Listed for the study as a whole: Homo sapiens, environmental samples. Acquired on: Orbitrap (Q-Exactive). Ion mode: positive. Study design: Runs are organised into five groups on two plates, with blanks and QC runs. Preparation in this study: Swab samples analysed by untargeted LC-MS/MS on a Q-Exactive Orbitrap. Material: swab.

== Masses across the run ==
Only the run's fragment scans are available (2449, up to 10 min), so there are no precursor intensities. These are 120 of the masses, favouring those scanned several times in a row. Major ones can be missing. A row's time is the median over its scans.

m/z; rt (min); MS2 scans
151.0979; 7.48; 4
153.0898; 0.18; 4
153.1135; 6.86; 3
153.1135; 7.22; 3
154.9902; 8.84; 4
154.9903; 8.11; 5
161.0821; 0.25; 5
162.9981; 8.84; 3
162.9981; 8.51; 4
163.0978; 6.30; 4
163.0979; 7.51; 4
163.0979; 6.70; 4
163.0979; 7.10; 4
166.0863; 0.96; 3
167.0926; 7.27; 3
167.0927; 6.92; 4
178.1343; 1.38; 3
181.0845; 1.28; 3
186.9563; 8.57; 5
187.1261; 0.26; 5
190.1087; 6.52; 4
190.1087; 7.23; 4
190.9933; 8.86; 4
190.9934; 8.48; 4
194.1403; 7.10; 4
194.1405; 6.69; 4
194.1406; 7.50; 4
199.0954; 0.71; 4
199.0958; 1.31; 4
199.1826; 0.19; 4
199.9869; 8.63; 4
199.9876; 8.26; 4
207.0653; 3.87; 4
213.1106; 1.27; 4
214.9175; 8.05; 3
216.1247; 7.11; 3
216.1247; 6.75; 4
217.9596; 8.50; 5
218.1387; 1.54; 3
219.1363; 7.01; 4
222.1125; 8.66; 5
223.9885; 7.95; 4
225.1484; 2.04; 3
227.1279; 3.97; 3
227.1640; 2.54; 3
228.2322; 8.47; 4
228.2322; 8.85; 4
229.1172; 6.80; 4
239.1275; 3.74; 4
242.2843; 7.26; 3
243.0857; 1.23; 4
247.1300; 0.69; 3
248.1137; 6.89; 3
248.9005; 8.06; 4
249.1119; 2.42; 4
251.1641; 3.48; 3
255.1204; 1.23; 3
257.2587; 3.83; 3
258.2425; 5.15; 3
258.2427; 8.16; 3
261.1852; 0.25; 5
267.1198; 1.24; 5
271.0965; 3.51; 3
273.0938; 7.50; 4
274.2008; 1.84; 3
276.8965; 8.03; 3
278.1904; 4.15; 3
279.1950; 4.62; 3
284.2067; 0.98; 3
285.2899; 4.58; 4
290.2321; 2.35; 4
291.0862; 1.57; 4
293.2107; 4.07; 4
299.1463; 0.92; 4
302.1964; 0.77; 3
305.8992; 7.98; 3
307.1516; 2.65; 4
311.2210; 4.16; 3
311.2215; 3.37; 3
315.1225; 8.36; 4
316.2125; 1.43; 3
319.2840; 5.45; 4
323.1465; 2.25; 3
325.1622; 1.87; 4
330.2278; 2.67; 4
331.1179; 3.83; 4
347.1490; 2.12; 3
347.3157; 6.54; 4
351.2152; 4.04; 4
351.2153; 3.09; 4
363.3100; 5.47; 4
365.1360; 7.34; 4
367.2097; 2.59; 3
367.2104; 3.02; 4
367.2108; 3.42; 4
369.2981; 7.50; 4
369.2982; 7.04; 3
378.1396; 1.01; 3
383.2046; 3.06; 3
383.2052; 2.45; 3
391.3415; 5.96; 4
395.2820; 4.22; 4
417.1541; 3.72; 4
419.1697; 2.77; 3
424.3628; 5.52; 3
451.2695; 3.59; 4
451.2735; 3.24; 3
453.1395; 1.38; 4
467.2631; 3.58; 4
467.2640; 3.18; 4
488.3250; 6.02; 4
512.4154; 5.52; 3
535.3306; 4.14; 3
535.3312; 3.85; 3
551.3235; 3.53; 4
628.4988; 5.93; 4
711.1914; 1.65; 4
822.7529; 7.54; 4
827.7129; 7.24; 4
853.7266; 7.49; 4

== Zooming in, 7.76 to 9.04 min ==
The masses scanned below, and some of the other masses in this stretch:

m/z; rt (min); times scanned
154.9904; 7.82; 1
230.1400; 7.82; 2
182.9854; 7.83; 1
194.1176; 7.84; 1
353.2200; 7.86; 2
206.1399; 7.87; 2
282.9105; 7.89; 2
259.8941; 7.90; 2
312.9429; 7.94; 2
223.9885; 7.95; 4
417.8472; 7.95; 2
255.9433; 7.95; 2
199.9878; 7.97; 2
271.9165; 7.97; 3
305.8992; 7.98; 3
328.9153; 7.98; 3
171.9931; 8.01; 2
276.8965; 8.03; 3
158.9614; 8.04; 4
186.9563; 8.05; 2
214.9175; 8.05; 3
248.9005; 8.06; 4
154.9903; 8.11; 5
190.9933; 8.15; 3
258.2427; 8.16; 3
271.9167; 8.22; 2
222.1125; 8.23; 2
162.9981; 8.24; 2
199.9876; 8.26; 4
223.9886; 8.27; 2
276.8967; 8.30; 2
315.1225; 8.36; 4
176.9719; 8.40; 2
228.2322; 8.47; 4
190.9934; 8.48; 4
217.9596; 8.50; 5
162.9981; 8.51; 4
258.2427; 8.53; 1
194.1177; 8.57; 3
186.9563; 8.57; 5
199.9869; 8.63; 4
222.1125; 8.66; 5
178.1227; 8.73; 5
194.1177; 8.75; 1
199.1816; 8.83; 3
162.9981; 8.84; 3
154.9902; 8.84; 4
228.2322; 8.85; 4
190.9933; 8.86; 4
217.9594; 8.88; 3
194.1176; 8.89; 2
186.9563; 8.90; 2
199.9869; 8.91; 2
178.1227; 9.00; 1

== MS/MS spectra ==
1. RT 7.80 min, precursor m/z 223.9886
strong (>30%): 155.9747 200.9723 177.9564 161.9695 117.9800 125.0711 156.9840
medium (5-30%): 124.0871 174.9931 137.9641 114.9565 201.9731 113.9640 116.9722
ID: Reads as inorganic or metal-containing ion.

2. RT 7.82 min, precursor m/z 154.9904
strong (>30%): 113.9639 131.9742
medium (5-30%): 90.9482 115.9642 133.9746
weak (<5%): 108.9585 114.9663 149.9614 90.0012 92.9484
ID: Reads as inorganic or metal-containing ion.

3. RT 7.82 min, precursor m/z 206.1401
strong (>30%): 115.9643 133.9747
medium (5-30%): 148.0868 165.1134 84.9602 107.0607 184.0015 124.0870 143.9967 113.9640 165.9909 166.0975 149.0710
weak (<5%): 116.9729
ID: The ion is C10H16N5+. This scan alone may not settle the call. Much of the strong signal is not assigned to this ion.

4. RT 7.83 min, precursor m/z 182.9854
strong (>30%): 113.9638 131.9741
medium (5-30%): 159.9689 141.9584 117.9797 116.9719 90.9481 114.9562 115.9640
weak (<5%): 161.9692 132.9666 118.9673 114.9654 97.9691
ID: Reads as inorganic or metal-containing ion.

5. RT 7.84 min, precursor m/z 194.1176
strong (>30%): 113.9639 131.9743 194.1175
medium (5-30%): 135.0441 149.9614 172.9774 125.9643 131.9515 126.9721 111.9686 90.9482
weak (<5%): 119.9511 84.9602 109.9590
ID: Best ion formula, uncertain: C11H16NO2+. Much of the strong signal is not assigned to this ion.

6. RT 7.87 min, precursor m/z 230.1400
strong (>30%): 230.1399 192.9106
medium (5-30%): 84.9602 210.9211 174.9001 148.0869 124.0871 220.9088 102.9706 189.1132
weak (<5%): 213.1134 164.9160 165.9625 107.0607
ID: Best ion formula, uncertain: C12H16N5+.

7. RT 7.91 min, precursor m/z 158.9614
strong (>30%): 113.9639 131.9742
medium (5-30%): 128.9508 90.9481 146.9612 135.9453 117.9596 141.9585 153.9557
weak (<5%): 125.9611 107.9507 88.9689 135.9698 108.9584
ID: Reads as salt cluster ion.

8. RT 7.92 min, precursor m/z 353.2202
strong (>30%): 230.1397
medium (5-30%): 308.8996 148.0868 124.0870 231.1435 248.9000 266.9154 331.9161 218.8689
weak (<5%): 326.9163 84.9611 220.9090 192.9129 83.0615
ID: Likely magnesium adduct ion: MgC13H35N3O4S+.

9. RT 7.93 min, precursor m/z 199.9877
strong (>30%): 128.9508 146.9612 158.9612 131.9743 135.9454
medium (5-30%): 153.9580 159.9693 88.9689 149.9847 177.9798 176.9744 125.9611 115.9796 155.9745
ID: Reads as inorganic or metal-containing ion.

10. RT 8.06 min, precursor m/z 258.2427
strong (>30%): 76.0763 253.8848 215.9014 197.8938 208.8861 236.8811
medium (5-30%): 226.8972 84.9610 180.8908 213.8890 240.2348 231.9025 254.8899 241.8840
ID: Ion C15H32NO2+, likely [M+H]+ of C15H31NO2; structure open. Much of the strong signal is not assigned to this ion.

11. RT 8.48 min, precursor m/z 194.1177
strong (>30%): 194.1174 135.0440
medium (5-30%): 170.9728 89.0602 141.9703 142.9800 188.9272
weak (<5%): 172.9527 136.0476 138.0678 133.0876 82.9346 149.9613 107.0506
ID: The ion is C11H16NO2+.
Peak assignments:
m/z 194.1174 precursor
m/z 135.0440 C8H7O2+ (loss of C3H9N)

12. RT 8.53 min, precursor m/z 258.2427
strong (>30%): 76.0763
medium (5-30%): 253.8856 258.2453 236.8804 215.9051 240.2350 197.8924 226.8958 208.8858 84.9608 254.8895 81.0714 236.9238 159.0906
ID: Ion C15H32NO2+, likely [M+H]+ of C15H31NO2; structure open.
Peak assignments:
m/z 258.2453 precursor
m/z 76.0763 C3H10NO+
Chance of each structure for C15H31NO2 [M+H]+:
9% Lauric isopropanolamide, CCCCCCCCCCCC(=O)NCC(C)O
3% N-(2-hydroxyethyl)-N-methyldodecanamide, CCCCCCCCCCCC(=O)N(C)CCO
88% other

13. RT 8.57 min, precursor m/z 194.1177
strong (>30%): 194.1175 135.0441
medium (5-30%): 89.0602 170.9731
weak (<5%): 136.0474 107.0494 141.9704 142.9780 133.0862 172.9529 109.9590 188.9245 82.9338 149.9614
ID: The ion is C11H16NO2+.
Peak assignments:
m/z 194.1175 precursor
m/z 135.0441 C8H7O2+ (loss of C3H9N)
m/z 107.0494 C7H7O+ (loss of C4H9NO)

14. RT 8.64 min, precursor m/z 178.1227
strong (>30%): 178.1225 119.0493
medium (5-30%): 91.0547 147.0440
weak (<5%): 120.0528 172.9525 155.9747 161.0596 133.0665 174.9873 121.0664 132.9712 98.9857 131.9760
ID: The ion is C11H16NO+.
Peak assignments:
m/z 178.1225 precursor
m/z 119.0493 C8H7O+ (loss of C3H9N)
m/z 91.0547 C7H7+ (loss of C4H9NO)

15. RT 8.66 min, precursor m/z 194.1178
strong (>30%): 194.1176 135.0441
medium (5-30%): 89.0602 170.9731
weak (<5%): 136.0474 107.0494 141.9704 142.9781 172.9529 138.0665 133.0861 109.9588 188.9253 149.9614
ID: The ion is C11H16NO2+.
Peak assignments:
m/z 194.1176 precursor
m/z 135.0441 C8H7O2+ (loss of C3H9N)
m/z 107.0494 C7H7O+ (loss of C4H9NO)

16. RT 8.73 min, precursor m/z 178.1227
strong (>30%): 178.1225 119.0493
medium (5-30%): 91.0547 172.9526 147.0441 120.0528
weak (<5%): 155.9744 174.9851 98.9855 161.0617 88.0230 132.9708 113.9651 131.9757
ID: The ion is C11H16NO+.
Peak assignments:
m/z 178.1225 precursor
m/z 119.0493 C8H7O+ (loss of C3H9N)
m/z 91.0547 C7H7+ (loss of C4H9NO)

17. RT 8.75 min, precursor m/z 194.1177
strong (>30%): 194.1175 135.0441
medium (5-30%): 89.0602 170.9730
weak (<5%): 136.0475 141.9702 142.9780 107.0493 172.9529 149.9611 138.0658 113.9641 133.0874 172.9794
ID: The ion is C11H16NO2+.
Peak assignments:
m/z 194.1175 precursor
m/z 135.0441 C8H7O2+ (loss of C3H9N)
m/z 107.0493 C7H7O+ (loss of C4H9NO)

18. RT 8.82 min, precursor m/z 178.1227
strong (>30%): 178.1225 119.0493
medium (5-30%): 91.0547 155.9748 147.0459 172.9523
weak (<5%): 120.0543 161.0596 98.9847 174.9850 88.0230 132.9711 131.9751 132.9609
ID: The ion is C11H16NO+.
Peak assignments:
m/z 178.1225 precursor
m/z 119.0493 C8H7O+ (loss of C3H9N)
m/z 91.0547 C7H7+ (loss of C4H9NO)

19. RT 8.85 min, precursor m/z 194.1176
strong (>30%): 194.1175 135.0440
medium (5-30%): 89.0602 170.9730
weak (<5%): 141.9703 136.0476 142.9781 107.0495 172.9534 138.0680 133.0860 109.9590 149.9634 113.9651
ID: The ion is C11H16NO2+.
Peak assignments:
m/z 194.1175 precursor
m/z 135.0440 C8H7O2+ (loss of C3H9N)
m/z 107.0495 C7H7O+ (loss of C4H9NO)

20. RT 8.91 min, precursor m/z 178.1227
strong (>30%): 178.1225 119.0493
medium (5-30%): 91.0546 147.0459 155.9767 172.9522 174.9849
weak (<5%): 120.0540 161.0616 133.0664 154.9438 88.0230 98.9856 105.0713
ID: The ion is C11H16NO+.
Peak assignments:
m/z 178.1225 precursor
m/z 119.0493 C8H7O+ (loss of C3H9N)
m/z 91.0546 C7H7+ (loss of C4H9NO)

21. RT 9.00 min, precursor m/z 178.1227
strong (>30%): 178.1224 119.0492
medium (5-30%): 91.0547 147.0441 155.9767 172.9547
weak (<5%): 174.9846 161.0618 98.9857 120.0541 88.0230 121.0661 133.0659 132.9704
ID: The ion is C11H16NO+.
Peak assignments:
m/z 178.1224 precursor
m/z 119.0492 C8H7O+ (loss of C3H9N)
m/z 91.0547 C7H7+ (loss of C4H9NO)

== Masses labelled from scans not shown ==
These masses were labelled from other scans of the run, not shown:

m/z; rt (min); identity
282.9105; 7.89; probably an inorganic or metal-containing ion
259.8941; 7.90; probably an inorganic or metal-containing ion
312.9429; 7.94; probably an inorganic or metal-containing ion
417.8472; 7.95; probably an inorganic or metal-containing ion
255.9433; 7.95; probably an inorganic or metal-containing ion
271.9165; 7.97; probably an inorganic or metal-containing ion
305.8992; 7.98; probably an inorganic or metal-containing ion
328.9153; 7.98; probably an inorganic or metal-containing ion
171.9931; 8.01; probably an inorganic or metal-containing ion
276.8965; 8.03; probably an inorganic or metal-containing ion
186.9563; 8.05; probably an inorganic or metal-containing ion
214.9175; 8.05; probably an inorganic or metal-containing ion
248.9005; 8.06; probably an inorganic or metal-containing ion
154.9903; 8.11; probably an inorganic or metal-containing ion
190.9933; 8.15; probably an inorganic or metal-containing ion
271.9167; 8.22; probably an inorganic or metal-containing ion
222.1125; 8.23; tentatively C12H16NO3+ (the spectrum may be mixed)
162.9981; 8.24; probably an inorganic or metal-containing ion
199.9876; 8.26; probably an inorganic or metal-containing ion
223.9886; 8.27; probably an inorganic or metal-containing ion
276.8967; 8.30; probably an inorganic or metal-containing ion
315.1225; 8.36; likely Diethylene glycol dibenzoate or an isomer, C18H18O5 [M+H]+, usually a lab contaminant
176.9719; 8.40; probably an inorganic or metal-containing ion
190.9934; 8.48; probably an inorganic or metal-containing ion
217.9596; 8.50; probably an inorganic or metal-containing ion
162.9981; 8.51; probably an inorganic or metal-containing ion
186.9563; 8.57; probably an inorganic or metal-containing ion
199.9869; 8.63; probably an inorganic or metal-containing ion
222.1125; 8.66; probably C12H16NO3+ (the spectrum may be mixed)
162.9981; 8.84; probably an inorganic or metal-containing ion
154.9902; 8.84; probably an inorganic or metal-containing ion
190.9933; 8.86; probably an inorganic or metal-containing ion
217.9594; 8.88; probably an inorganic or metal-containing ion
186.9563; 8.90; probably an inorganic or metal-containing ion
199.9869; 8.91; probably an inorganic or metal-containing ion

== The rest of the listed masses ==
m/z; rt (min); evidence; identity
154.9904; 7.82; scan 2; probably an inorganic or metal-containing ion
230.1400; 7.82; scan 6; tentatively C12H16N5+
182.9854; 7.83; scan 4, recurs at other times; probably an inorganic or metal-containing ion (perhaps background, or a peak's tail)
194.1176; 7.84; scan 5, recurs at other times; tentatively C11H16NO2+ (the spectrum may be mixed) (perhaps background, or a peak's tail)
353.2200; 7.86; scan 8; probably a magnesium adduct ion
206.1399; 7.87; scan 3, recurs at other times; probably C10H16N5+ (the spectrum may be mixed) (perhaps background, or a peak's tail)
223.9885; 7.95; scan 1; probably an inorganic or metal-containing ion
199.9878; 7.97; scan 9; probably an inorganic or metal-containing ion
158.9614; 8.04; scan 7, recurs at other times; probably a salt cluster ion (perhaps background, or a peak's tail)
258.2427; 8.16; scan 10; probably C15H31NO2 [M+H]+ (the spectrum may be mixed)
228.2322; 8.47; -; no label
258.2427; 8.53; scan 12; probably C15H31NO2 [M+H]+
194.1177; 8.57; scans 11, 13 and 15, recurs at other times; C11H16NO2+ (perhaps background, or a peak's tail)
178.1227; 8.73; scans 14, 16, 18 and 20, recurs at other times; C11H16NO+ (perhaps background, or a peak's tail)
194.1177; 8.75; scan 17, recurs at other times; C11H16NO2+ (perhaps background, or a peak's tail)
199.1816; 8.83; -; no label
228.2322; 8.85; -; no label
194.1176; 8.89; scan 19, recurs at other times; C11H16NO2+ (perhaps background, or a peak's tail)
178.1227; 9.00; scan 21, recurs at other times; C11H16NO+ (perhaps background, or a peak's tail)